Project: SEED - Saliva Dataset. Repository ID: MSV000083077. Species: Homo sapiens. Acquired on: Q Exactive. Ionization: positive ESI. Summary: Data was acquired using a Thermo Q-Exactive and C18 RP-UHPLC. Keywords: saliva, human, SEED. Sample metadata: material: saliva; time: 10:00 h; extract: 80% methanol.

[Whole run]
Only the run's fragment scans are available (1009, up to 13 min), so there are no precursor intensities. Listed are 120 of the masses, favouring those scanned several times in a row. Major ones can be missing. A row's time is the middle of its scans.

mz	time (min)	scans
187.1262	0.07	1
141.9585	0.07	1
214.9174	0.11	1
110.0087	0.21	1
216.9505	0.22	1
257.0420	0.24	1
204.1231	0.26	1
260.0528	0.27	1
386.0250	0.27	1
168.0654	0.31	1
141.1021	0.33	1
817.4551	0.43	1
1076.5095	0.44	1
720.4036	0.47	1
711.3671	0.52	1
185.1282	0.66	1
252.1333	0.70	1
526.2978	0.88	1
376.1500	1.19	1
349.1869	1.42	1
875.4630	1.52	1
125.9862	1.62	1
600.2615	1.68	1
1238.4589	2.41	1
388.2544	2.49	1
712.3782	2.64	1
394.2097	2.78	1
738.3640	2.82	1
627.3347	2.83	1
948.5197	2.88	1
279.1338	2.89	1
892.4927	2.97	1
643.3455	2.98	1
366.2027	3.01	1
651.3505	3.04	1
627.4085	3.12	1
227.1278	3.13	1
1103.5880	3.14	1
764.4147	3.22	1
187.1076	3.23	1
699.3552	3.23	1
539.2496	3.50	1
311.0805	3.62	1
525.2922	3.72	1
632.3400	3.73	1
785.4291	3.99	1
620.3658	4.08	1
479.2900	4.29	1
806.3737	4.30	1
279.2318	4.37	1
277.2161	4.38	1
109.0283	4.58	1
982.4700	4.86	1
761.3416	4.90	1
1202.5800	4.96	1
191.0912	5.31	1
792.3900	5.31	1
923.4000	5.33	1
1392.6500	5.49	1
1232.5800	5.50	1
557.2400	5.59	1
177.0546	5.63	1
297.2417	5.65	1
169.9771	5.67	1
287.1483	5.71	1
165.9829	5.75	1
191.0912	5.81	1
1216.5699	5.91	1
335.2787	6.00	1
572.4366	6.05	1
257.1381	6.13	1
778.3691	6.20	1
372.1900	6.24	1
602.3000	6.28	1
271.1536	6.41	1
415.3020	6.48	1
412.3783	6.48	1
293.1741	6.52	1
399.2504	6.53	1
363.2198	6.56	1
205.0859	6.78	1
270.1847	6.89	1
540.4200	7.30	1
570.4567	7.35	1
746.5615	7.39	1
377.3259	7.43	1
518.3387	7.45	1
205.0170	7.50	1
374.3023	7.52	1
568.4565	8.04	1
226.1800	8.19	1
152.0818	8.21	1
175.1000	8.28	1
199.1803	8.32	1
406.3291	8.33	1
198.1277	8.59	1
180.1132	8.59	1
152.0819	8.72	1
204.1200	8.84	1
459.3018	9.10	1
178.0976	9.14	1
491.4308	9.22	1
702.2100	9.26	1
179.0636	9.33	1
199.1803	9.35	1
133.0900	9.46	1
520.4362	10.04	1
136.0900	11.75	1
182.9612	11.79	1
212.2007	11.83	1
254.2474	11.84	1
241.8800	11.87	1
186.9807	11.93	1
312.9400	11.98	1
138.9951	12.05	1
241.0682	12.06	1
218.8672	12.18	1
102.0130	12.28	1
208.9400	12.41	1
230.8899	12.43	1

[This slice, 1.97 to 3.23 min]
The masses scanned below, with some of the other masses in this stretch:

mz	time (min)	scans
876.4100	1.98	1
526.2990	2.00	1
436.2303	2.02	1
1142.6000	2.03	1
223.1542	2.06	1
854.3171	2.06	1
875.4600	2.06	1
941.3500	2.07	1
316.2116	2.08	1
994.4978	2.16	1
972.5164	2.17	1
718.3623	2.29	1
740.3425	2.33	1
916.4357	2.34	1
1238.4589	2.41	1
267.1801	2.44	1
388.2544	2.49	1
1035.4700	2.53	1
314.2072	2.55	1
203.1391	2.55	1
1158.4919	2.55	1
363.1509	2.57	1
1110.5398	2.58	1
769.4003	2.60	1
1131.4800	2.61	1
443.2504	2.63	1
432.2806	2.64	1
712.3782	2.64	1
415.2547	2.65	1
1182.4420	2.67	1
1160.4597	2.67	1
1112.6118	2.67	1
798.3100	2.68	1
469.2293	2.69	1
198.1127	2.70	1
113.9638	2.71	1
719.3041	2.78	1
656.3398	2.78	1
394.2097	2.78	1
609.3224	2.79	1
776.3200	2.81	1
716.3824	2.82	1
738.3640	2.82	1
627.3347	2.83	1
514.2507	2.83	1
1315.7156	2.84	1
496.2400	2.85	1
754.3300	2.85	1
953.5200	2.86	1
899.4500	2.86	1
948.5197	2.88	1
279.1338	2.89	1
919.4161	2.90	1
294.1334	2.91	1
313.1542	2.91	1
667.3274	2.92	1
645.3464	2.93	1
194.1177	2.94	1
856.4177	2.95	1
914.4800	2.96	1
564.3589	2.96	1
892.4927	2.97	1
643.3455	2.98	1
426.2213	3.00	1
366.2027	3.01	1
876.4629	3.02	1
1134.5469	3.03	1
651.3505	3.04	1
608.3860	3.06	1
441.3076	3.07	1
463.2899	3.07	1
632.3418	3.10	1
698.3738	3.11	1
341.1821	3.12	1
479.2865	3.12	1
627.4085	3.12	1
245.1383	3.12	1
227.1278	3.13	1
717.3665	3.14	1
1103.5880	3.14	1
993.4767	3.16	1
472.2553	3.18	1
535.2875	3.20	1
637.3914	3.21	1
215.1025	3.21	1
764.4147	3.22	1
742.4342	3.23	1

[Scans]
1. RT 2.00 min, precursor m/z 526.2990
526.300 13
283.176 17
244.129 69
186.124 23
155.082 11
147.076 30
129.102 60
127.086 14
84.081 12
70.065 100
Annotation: Ion formula C23H40N7O7+; adduct and structure open. Class: Polypeptides.
Assigned peaks:
- 70.065 C4H8N+
- 84.081 C5H10N+
- 127.086 C6H11N2O+
- 129.102 C6H13N2O+
- 147.076 C5H11N2O3+
- 155.082 C7H11N2O2+
- 186.124 C8H16N3O2+
- 244.129 C10H18N3O4+
- 526.300 C23H40N7O7+ precursor

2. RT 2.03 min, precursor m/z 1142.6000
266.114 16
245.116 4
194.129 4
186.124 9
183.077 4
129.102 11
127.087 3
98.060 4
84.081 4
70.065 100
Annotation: Low-mass fragments fit 129.102 C6H13N2O+, 70.065 C4H8N+. Possible markers: 70.065 (proline immonium).

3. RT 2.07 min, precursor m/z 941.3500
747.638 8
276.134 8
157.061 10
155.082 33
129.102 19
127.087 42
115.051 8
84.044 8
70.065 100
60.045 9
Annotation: Low-mass fragments fit 157.061 C6H9N2O3+, 155.082 C7H11N2O2+, 127.087 C6H11N2O+, 115.051 C4H7N2O2+, 84.044 C4H6NO+, 70.065 C4H8N+, 60.045 C2H6NO+. Possible markers: 70.065 (proline immonium).

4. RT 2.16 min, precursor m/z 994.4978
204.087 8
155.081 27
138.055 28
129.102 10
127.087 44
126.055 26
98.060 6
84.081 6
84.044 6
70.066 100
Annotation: Low-mass fragments fit 155.081 C7H11N2O2+, 138.055 C7H8NO2+, 129.102 C6H13N2O+, 127.087 C6H11N2O+, 126.055 C6H8NO2+, 98.060 C5H8NO+, 84.081 C5H10N+, 84.044 C4H6NO+, 70.066 C4H8N+. Possible markers: 70.066 (proline immonium).

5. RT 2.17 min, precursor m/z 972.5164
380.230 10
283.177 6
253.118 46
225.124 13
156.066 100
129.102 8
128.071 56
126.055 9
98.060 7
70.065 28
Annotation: Low-mass fragments fit 156.066 C7H10NO3+, 129.102 C6H13N2O+, 128.071 C6H10NO2+, 126.055 C6H8NO2+, 98.060 C5H8NO+, 70.065 C4H8N+. Possible markers: 70.065 (proline immonium).

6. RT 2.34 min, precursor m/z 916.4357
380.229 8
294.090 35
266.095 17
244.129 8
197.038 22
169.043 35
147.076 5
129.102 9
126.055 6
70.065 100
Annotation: Low-mass fragments fit 129.102 C6H13N2O+, 126.055 C6H8NO2+, 70.065 C4H8N+. Possible markers: 70.065 (proline immonium).

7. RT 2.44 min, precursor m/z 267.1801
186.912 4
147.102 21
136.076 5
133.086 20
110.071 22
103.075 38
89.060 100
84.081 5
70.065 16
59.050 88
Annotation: Low-mass fragments fit 147.102 C7H15O3+, 133.086 C6H13O3+, 110.071 C5H8N3+, 103.075 C5H11O2+, 89.060 C4H9O2+, 70.065 C4H8N+, 59.050 C3H7O+. Possible markers: 133.086 (polyethylene glycol unit), 110.071 (histidine immonium), 89.060 (polyethylene glycol unit).

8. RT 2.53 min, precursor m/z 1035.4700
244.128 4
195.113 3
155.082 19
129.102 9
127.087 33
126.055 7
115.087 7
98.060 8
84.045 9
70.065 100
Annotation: Low-mass fragments fit 155.082 C7H11N2O2+, 129.102 C6H13N2O+, 127.087 C6H11N2O+, 126.055 C6H8NO2+, 115.087 C5H11N2O+, 98.060 C5H8NO+, 84.045 C4H6NO+, 70.065 C4H8N+. Possible markers: 70.065 (proline immonium).

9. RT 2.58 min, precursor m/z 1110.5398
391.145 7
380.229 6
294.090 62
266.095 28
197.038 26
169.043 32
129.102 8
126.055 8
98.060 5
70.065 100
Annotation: Low-mass fragments fit 129.102 C6H13N2O+, 126.055 C6H8NO2+, 70.065 C4H8N+. Possible markers: 70.065 (proline immonium).

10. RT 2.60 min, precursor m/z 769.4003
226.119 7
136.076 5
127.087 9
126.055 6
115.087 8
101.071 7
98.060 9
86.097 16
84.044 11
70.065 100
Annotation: Low-mass fragments fit 127.087 C6H11N2O+, 126.055 C6H8NO2+, 115.087 C5H11N2O+, 101.071 C4H9N2O+, 98.060 C5H8NO+, 86.097 C5H12N+, 84.044 C4H6NO+, 70.065 C4H8N+. Possible markers: 86.097 (leucine or isoleucine immonium), 70.065 (proline immonium).

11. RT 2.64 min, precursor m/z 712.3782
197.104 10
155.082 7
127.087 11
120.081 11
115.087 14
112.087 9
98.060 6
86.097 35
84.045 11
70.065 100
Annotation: Low-mass fragments fit 155.082 C7H11N2O2+, 127.087 C6H11N2O+, 120.081 C8H10N+, 115.087 C5H11N2O+, 112.087 C5H10N3+, 98.060 C5H8NO+, 86.097 C5H12N+, 84.045 C4H6NO+, 70.065 C4H8N+. Possible markers: 86.097 (leucine or isoleucine immonium), 70.065 (proline immonium).

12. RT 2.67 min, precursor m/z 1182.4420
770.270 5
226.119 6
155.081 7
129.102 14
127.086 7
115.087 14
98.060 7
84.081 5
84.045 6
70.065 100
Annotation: Low-mass fragments fit 115.087 C5H11N2O+, 98.060 C5H8NO+, 84.045 C4H6NO+, 70.065 C4H8N+. Possible markers: 70.065 (proline immonium).

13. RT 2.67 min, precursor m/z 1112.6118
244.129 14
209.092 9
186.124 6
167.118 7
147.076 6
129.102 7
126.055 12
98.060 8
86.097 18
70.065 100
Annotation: Low-mass fragments fit 167.118 C9H15N2O+, 147.076 C5H11N2O3+, 129.102 C6H13N2O+, 126.055 C6H8NO2+, 98.060 C5H8NO+, 86.097 C5H12N+, 70.065 C4H8N+. Possible markers: 86.097 (leucine or isoleucine immonium), 70.065 (proline immonium).

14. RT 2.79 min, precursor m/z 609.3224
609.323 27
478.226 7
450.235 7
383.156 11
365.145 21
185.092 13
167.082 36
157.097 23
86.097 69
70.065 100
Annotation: Tentative composition C28H45N6O9+. This ion alone may not settle the call.
Assigned peaks:
- 70.065 C4H8N+
- 86.097 C5H12N+
- 157.097 C7H13N2O2+
- 167.082 C8H11N2O2+
- 185.092 C8H13N2O3+
- 365.145 C16H21N4O6+
- 383.156 C16H23N4O7+
- 450.235 C21H32N5O6+
- 609.323 C28H45N6O9+ precursor

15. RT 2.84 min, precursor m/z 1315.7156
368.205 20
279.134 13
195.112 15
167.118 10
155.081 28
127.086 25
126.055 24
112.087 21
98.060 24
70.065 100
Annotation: Low-mass fragments fit 167.118 C9H15N2O+, 155.081 C7H11N2O2+, 127.086 C6H11N2O+, 126.055 C6H8NO2+, 112.087 C5H10N3+, 98.060 C5H8NO+, 70.065 C4H8N+. Possible markers: 70.065 (proline immonium).

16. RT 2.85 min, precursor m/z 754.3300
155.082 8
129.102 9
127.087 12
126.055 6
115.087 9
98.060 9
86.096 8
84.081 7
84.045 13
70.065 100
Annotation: Low-mass fragments fit 155.082 C7H11N2O2+, 129.102 C6H13N2O+, 127.087 C6H11N2O+, 126.055 C6H8NO2+, 115.087 C5H11N2O+, 98.060 C5H8NO+, 86.096 C5H12N+, 84.081 C5H10N+, 84.045 C4H6NO+, 70.065 C4H8N+. Possible markers: 70.065 (proline immonium).

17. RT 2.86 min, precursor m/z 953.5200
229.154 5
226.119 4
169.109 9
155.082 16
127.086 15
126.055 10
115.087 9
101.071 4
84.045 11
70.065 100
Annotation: Tentative composition C45H69N12O11+. This scan alone may not settle the call.
Assigned peaks:
- 70.065 C4H8N+
- 84.045 C4H6NO+
- 101.071 C4H9N2O+
- 115.087 C5H11N2O+
- 126.055 C6H8NO2+
- 127.086 C6H11N2O+
- 155.082 C7H11N2O2+
- 169.109 C7H13N4O+
- 226.119 C10H16N3O3+
- 229.154 C11H21N2O3+

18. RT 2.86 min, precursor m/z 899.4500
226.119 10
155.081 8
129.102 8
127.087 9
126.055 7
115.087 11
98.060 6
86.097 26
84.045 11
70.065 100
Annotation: Low-mass fragments fit 155.081 C7H11N2O2+, 129.102 C6H13N2O+, 127.087 C6H11N2O+, 126.055 C6H8NO2+, 115.087 C5H11N2O+, 98.060 C5H8NO+, 86.097 C5H12N+, 84.045 C4H6NO+, 70.065 C4H8N+. Possible markers: 86.097 (leucine or isoleucine immonium), 70.065 (proline immonium).

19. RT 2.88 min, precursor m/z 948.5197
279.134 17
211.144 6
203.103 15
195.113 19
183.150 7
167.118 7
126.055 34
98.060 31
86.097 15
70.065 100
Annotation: Low-mass fragments fit 167.118 C9H15N2O+, 126.055 C6H8NO2+, 98.060 C5H8NO+, 86.097 C5H12N+, 70.065 C4H8N+. Possible markers: 86.097 (leucine or isoleucine immonium), 70.065 (proline immonium).

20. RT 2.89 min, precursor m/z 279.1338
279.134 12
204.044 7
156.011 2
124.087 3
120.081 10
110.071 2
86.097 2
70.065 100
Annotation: Likely prolyltyrosine, O=C(O)C(Cc1ccc(O)cc1)NC(=O)C1CCCN1 or a close isomer (C14H18N2O4, [M+H]+).
Assigned peaks:
- 70.065 C4H8N+
- 120.081 C8H10N+
- 279.134 C14H19N2O4+ precursor

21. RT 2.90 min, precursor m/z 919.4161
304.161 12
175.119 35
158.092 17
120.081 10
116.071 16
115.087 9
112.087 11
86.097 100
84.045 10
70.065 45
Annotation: Low-mass fragments fit 158.092 C6H12N3O2+, 120.081 C8H10N+, 116.071 C5H10NO2+, 115.087 C5H11N2O+, 112.087 C5H10N3+, 86.097 C5H12N+, 84.045 C4H6NO+, 70.065 C4H8N+. Possible markers: 86.097 (leucine or isoleucine immonium), 70.065 (proline immonium).

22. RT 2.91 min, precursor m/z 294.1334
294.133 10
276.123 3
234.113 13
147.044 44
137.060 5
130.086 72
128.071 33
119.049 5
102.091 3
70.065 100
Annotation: C15H20NO5+; most likely C15H19NO5 as [M+H]+. No structure assigned. Class: Carboxylic acids and derivatives.
Assigned peaks:
- 70.065 C4H8N+
- 119.049 C8H7O+
- 128.071 C6H10NO2+
- 130.086 C6H12NO2+
- 137.060 C8H9O2+
- 147.044 C9H7O2+
- 234.113 C13H16NO3+ loss of C2H4O2
- 294.133 C15H20NO5+ precursor

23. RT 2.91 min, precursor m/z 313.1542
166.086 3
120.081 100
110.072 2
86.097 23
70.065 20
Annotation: Phe-Phe, NC(Cc1ccccc1)C(=O)NC(Cc1ccccc1)C(=O)O or a close isomer (C18H20N2O3, [M+H]+).
Assigned peaks:
- 70.065 C4H8N+
- 86.097 C5H12N+
- 120.081 C8H10N+

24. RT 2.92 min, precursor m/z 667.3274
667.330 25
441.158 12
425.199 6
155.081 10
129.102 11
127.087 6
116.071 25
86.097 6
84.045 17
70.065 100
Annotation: C28H48N6NaO11+; most likely C28H48N6O11 as [M+Na]+. No structure assigned. Class: Polypeptides. This ion alone may not settle the call.
Assigned peaks:
- 70.065 C4H8N+
- 84.045 C4H6NO+
- 86.097 C5H12N+
- 116.071 C5H10NO2+
- 127.087 C6H11N2O+
- 129.102 C6H13N2O+
- 155.081 C7H11N2O2+
- 667.330 C28H48N6NaO11+ precursor

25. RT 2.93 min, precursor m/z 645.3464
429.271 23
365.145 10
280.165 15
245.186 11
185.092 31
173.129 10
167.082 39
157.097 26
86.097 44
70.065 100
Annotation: Appears at about the same time as scan 24, and the two masses fit one molecule, C28H48N6O11, as [M+Na]+ there and [M+H]+ here. So this ion is probably C28H49N6O11+.
Assigned peaks:
- 70.065 C4H8N+
- 86.097 C5H12N+
- 157.097 C7H13N2O2+
- 167.082 C8H11N2O2+
- 173.129 C8H17N2O2+
- 185.092 C8H13N2O3+
- 245.186 C12H25N2O3+
- 280.165 C14H22N3O3+

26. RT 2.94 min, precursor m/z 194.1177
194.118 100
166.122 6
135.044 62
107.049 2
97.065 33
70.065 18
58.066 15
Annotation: Tentatively (4-carboxyphenyl)methyl-trimethylazanium, C[N+](C)(C)Cc1ccc(C(=O)O)cc1 (C11H16NO2, [M]+).
Structure candidates for C11H16NO2 [M]+, most likely first:
- 0.52 (4-carboxyphenyl)methyl-trimethylazanium, C[N+](C)(C)Cc1ccc(C(=O)O)cc1
- 0.06 (3-carboxyphenyl)methyl-trimethylazanium, C[N+](C)(C)Cc1cccc(C(=O)O)c1
- 0.42 none of these
Assigned peaks:
- 58.066 C3H8N+
- 70.065 C4H8N+
- 97.065 C6H9O+ loss of C5H7NO
- 107.049 C7H7O+ loss of C4H9NO
- 135.044 C8H7O2+ loss of C3H9N
- 166.122 C10H16NO+ loss of CO
- 194.118 C11H16NO2+ precursor

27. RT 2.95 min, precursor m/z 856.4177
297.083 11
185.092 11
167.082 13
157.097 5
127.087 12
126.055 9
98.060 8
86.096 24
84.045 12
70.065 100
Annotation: Low-mass fragments fit 167.082 C8H11N2O2+, 157.097 C7H13N2O2+, 127.087 C6H11N2O+, 126.055 C6H8NO2+, 98.060 C5H8NO+, 86.096 C5H12N+, 84.045 C4H6NO+, 70.065 C4H8N+. Possible markers: 86.096 (leucine or isoleucine immonium), 70.065 (proline immonium).

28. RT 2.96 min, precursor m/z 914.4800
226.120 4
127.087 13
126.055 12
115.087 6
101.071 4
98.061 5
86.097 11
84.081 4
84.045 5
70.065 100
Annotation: Tentative composition C52H64N7O8+.
Structure candidates for C52H63N7O8 [M+H]+, most likely first:
- 0.13 COC(=O)NC(C(=O)N1CCCC1C(=O)Nc1ccc(C2CCC(c3ccc(NC(=O)C4CCCN4C(=O)C(NC(=O)OC)C(C)C)cc3)N2c2ccc(-c3ccccc3)cc2)cc1)C(C)C
- 0.87 none of these
Assigned peaks:
- 70.065 C4H8N+
- 84.045 C4H6NO+
- 84.081 C5H10N+
- 86.097 C5H12N+
- 98.061 C5H8NO+
- 101.071 C4H9N2O+
- 115.087 C5H11N2O+
- 126.055 C6H8NO2+
- 127.087 C6H11N2O+

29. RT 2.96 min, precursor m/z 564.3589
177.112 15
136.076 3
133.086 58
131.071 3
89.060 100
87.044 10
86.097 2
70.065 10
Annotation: Ion formula C24H54NO13+; adduct and structure open.
Assigned peaks:
- 87.044 C4H7O2+
- 89.060 C4H9O2+
- 133.086 C6H13O3+
- 177.112 C8H17O4+

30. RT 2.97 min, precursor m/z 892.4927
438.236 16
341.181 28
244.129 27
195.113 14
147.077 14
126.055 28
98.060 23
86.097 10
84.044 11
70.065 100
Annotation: Low-mass fragments fit 147.077 C5H11N2O3+, 126.055 C6H8NO2+, 98.060 C5H8NO+, 86.097 C5H12N+, 84.044 C4H6NO+, 70.065 C4H8N+. Possible markers: 70.065 (proline immonium).

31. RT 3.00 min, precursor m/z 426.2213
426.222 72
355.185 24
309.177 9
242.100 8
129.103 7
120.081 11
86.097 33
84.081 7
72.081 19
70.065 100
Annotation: Low-mass fragments fit 120.081 C8H10N+, 86.097 C5H12N+, 84.081 C5H10N+, 72.081 C4H10N+, 70.065 C4H8N+. Possible markers: 86.097 (leucine or isoleucine immonium), 70.065 (proline immonium). Candidate ion formulas, none certain: C24H32N3O2S+, score 0.20.

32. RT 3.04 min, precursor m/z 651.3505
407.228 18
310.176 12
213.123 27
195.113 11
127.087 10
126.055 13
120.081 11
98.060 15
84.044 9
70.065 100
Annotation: C34H47N6O7+; most likely C34H46N6O7 as [M+H]+. No structure assigned. Class: Polypeptides.
Structure candidates for C34H46N6O7 [M+H]+, most likely first:
- 0.15 NC(Cc1ccccc1)C(=O)N1CCCC1C(=O)N1CCCC1C(=O)N1CCCC1C(=O)N1CCCC1C(=O)N1CCCC1C(=O)O (in silico)
- 0.85 none of these
Assigned peaks:
- 70.065 C4H8N+
- 84.044 C4H6NO+
- 98.060 C5H8NO+
- 120.081 C8H10N+
- 126.055 C6H8NO2+
- 127.087 C6H11N2O+
- 195.113 C10H15N2O2+
- 213.123 C10H17N2O3+
- 310.176 C15H24N3O4+
- 407.228 C20H31N4O5+

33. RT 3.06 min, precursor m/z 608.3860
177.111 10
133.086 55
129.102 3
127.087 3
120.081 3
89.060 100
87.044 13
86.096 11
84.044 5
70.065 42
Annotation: Ion formula C26H58NO14+; adduct and structure open. Class: Organooxygen compounds.
Assigned peaks:
- 87.044 C4H7O2+
- 89.060 C4H9O2+
- 133.086 C6H13O3+
- 177.111 C8H17O4+

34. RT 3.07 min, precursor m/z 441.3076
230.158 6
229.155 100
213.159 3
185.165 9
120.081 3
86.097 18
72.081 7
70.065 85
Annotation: C22H41N4O5+; most likely C22H40N4O5 as [M+H]+. No structure assigned.
Structure candidates for C22H40N4O5 [M+H]+, most likely first:
- 0.13 CCC(C)C(N)C(=O)NC(C(=O)N1CCCC1C(=O)NC(C(=O)O)C(C)CC)C(C)C (in silico)
- 0.87 none of these
Assigned peaks:
- 70.065 C4H8N+
- 72.081 C4H10N+
- 86.097 C5H12N+
- 185.165 C10H21N2O+
- 229.155 C11H21N2O3+

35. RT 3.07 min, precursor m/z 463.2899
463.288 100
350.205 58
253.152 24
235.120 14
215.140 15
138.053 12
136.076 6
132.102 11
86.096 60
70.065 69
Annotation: Elutes with scan 34, and together they fit one molecule, C22H40N4O5, as [M+H]+ there and [M+Na]+ here. So this ion is probably C22H40N4NaO5+.
Assigned peaks:
- 70.065 C4H8N+
- 86.096 C5H12N+
- 132.102 C6H14NO2+
- 136.076 C8H10NO+
- 138.053 C5H9NNaO2+
- 215.140 C10H19N2O3+
- 350.205 C16H29N3NaO4+
- 463.288 C22H40N4NaO5+ precursor

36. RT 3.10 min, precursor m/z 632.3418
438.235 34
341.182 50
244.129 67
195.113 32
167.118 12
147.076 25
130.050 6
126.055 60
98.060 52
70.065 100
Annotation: C30H46N7O8+; most likely C30H45N7O8 as [M+H]+. No structure assigned. Class: Polypeptides.
Structure candidates for C30H45N7O8 [M+H]+, most likely first:
- 0.19 NC(=O)CCC(NC(=O)C1CCCN1C(=O)C1CCCN1C(=O)C1CCCN1C(=O)C1CCCN1C(=O)C1CCCN1)C(=O)O (in silico)
- 0.81 none of these
Assigned peaks:
- 70.065 C4H8N+
- 98.060 C5H8NO+
- 126.055 C6H8NO2+
- 130.050 C5H8NO3+
- 147.076 C5H11N2O3+
- 167.118 C9H15N2O+
- 195.113 C10H15N2O2+
- 244.129 C10H18N3O4+
- 341.182 C15H25N4O5+
- 438.235 C20H32N5O6+

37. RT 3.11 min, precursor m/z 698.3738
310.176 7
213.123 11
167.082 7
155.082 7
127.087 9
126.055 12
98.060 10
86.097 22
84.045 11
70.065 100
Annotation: Low-mass fragments fit 167.082 C8H11N2O2+, 155.082 C7H11N2O2+, 127.087 C6H11N2O+, 126.055 C6H8NO2+, 98.060 C5H8NO+, 86.097 C5H12N+, 84.045 C4H6NO+, 70.065 C4H8N+. Possible markers: 86.097 (leucine or isoleucine immonium), 70.065 (proline immonium).

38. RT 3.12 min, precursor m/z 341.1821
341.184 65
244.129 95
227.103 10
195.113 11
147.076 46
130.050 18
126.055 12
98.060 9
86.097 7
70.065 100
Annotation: Tentatively Pro-Pro-Gln, NC(=O)CCC(NC(=O)C1CCCN1C(=O)C1CCCN1)C(=O)O or a related isomer (C15H24N4O5, [M+H]+).
Structure candidates for C15H24N4O5 [M+H]+, most likely first:
- 0.44 Pro-Pro-Gln, NC(=O)CCC(NC(=O)C1CCCN1C(=O)C1CCCN1)C(=O)O
- 0.56 none of these
Assigned peaks:
- 70.065 C4H8N+
- 86.097 C5H12N+
- 98.060 C5H8NO+
- 126.055 C6H8NO2+
- 130.050 C5H8NO3+
- 147.076 C5H11N2O3+
- 195.113 C10H15N2O2+
- 227.103 C10H15N2O4+
- 244.129 C10H18N3O4+ loss of C5H7NO
- 341.184 C15H25N4O5+ precursor

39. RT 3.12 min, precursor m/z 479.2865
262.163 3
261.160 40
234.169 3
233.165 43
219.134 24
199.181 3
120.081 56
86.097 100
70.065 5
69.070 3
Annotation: Ion formula C24H39N4O6+; adduct and structure open. Class: Polypeptides.
Assigned peaks:
- 70.065 C4H8N+
- 86.097 C5H12N+
- 120.081 C8H10N+
- 219.134 C9H19N2O4+
- 233.165 C14H21N2O+
- 261.160 C15H21N2O2+

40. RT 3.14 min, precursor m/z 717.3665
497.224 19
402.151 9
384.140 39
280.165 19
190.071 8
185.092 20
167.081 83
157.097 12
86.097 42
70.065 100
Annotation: Low-mass fragments fit 167.081 C8H11N2O2+, 157.097 C7H13N2O2+, 86.097 C5H12N+, 70.065 C4H8N+. Possible markers: 86.097 (leucine or isoleucine immonium), 70.065 (proline immonium).

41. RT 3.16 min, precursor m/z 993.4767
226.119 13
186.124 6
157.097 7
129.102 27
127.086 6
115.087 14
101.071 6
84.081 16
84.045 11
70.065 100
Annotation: Low-mass fragments fit 157.097 C7H13N2O2+, 129.102 C6H13N2O+, 115.087 C5H11N2O+, 101.071 C4H9N2O+, 84.081 C5H10N+, 84.045 C4H6NO+, 70.065 C4H8N+. Possible markers: 84.081 (lysine or pipecolate immonium), 70.065 (proline immonium).

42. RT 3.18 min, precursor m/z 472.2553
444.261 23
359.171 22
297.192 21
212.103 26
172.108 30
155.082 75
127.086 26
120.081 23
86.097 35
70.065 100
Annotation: C24H34N5O5+; most likely C24H33N5O5 as [M+H]+. No structure assigned. Class: Carboxylic acids and derivatives.
Structure candidates for C24H33N5O5 [M+H]+, most likely first:
- 0.08 CCC(C)C1NC(=O)CNC(=O)C2CCCN2C(=O)CNC(=O)C(Cc2ccccc2)NC1=O (in silico)
- 0.05 CC(C)CC1NC(=O)CNC(=O)C2CCCN2C(=O)CNC(=O)C(Cc2ccccc2)NC1=O (in silico)
- 0.87 none of these
Assigned peaks:
- 70.065 C4H8N+
- 86.097 C5H12N+
- 120.081 C8H10N+
- 127.086 C6H11N2O+
- 155.082 C7H11N2O2+
- 172.108 C7H14N3O2+
- 212.103 C9H14N3O3+
- 297.192 C14H25N4O3+
- 359.171 C18H23N4O4+
- 444.261 C23H34N5O4+ loss of CO

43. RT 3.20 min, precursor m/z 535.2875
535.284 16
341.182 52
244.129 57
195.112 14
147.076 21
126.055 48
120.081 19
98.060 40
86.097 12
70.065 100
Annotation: C25H39N6O7+; most likely C25H38N6O7 as [M+H]+. No structure assigned. Class: Polypeptides.
Structure candidates for C25H38N6O7 [M+H]+, most likely first:
- 0.19 NC(=O)CCC(NC(=O)C1CCCN1C(=O)C1CCCN1C(=O)C1CCCN1C(=O)C1CCCN1)C(=O)O (in silico)
- 0.81 none of these
Assigned peaks:
- 70.065 C4H8N+
- 86.097 C5H12N+
- 98.060 C5H8NO+
- 120.081 C8H10N+
- 126.055 C6H8NO2+
- 147.076 C5H11N2O3+
- 195.112 C10H15N2O2+
- 244.129 C10H18N3O4+
- 341.182 C15H25N4O5+
- 535.284 C25H39N6O7+ precursor

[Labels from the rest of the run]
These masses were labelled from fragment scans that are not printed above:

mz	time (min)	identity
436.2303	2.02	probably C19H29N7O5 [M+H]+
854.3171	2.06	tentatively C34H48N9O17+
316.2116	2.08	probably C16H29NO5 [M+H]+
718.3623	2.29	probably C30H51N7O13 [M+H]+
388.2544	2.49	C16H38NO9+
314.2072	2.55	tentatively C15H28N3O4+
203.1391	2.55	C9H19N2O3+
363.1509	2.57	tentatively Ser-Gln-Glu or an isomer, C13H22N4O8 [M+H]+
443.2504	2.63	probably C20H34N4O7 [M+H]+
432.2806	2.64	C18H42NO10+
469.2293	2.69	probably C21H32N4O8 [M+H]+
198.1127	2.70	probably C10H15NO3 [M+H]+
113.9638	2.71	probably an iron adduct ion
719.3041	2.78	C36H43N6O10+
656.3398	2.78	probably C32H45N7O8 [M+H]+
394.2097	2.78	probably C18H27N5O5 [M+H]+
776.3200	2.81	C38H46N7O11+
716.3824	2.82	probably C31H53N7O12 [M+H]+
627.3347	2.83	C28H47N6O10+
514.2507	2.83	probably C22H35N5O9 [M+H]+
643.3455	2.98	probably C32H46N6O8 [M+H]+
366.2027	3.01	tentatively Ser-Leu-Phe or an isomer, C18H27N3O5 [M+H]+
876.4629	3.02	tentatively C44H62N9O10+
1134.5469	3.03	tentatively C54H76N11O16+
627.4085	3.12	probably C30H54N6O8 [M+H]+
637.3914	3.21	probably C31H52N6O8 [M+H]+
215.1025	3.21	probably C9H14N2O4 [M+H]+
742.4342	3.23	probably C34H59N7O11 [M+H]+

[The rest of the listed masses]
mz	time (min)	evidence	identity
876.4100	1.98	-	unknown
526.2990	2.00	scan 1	C23H40N7O7+
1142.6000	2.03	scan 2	unknown
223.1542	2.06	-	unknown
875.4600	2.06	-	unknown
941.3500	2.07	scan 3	unknown
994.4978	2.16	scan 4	unknown
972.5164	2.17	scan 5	unknown
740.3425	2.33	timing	probably [M+Na]+ of the molecule that gives 718.3623 (C30H51N7O13)
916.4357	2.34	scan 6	unknown
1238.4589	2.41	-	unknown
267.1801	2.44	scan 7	unknown
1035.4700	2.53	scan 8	unknown
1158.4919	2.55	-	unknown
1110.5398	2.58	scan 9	unknown
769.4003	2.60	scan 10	unknown
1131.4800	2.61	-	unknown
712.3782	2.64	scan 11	unknown
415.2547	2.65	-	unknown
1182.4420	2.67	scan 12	unknown
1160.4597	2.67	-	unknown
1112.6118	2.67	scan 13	unknown
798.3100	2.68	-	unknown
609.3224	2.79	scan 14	tentatively C28H45N6O9+
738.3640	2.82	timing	probably [M+Na]+ of the molecule that gives 716.3824 (C31H53N7O12)
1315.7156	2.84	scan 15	unknown
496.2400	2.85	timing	probably [M+H-H2O]+ of the molecule that gives 514.2507 (C22H35N5O9)
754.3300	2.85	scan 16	unknown
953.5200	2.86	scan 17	tentatively C45H69N12O11+
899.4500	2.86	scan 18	unknown
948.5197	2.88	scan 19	unknown
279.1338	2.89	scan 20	likely prolyltyrosine or an isomer, C14H18N2O4 [M+H]+
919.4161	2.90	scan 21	unknown
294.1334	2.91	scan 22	probably C15H19NO5 [M+H]+
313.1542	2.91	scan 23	Phe-Phe or an isomer, C18H20N2O3 [M+H]+
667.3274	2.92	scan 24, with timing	probably [M+Na]+ of the molecule that gives 645.3464 (C28H48N6O11)
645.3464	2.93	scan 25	probably C28H48N6O11 [M+H]+
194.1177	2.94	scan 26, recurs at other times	tentatively (4-carboxyphenyl)methyl-trimethylazanium, C11H16NO2 [M]+, usually a lab contaminant (perhaps background, or a peak's tail)
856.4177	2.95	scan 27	unknown
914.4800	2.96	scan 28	tentatively C52H64N7O8+
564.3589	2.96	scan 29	C24H54NO13+
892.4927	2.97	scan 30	unknown
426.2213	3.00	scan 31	unknown
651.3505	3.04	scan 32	probably C34H46N6O7 [M+H]+
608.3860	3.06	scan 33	C26H58NO14+
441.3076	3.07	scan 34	probably C22H40N4O5 [M+H]+
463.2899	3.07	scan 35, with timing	probably [M+Na]+ of the molecule that gives 441.3076 (C22H40N4O5)
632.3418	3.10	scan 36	probably C30H45N7O8 [M+H]+
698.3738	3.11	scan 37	unknown
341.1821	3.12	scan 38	tentatively Pro-Pro-Gln or an isomer, C15H24N4O5 [M+H]+
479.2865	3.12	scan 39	C24H39N4O6+
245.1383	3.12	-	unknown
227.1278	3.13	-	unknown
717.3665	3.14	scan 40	unknown
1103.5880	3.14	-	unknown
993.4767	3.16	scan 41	unknown
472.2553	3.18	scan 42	probably C24H33N5O5 [M+H]+
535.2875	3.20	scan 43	probably C25H38N6O7 [M+H]+
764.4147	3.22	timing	probably [M+Na]+ of the molecule that gives 742.4342 (C34H59N7O11)

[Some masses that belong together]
- At 2.29 min, 2 masses probably come from one molecule, C30H51N7O13: 718.3623 [M+H]+ and 740.3425 [M+Na]+.
- At 2.82 min, 2 masses probably come from one molecule, C31H53N7O12: 716.3824 [M+H]+ and 738.3640 [M+Na]+.
- At 2.83 min, 2 masses probably come from one molecule, C22H35N5O9: 514.2507 [M+H]+ and 496.2400 [M+H-H2O]+.
- At 2.93 min, 2 masses probably come from one molecule, C28H48N6O11: 645.3464 [M+H]+ and 667.3274 [M+Na]+.
- At 3.07 min, 2 masses probably come from one molecule, C22H40N4O5: 441.3076 [M+H]+ and 463.2899 [M+Na]+.
- At 3.23 min, 2 masses probably come from one molecule, C34H59N7O11: 742.4342 [M+H]+ and 764.4147 [M+Na]+.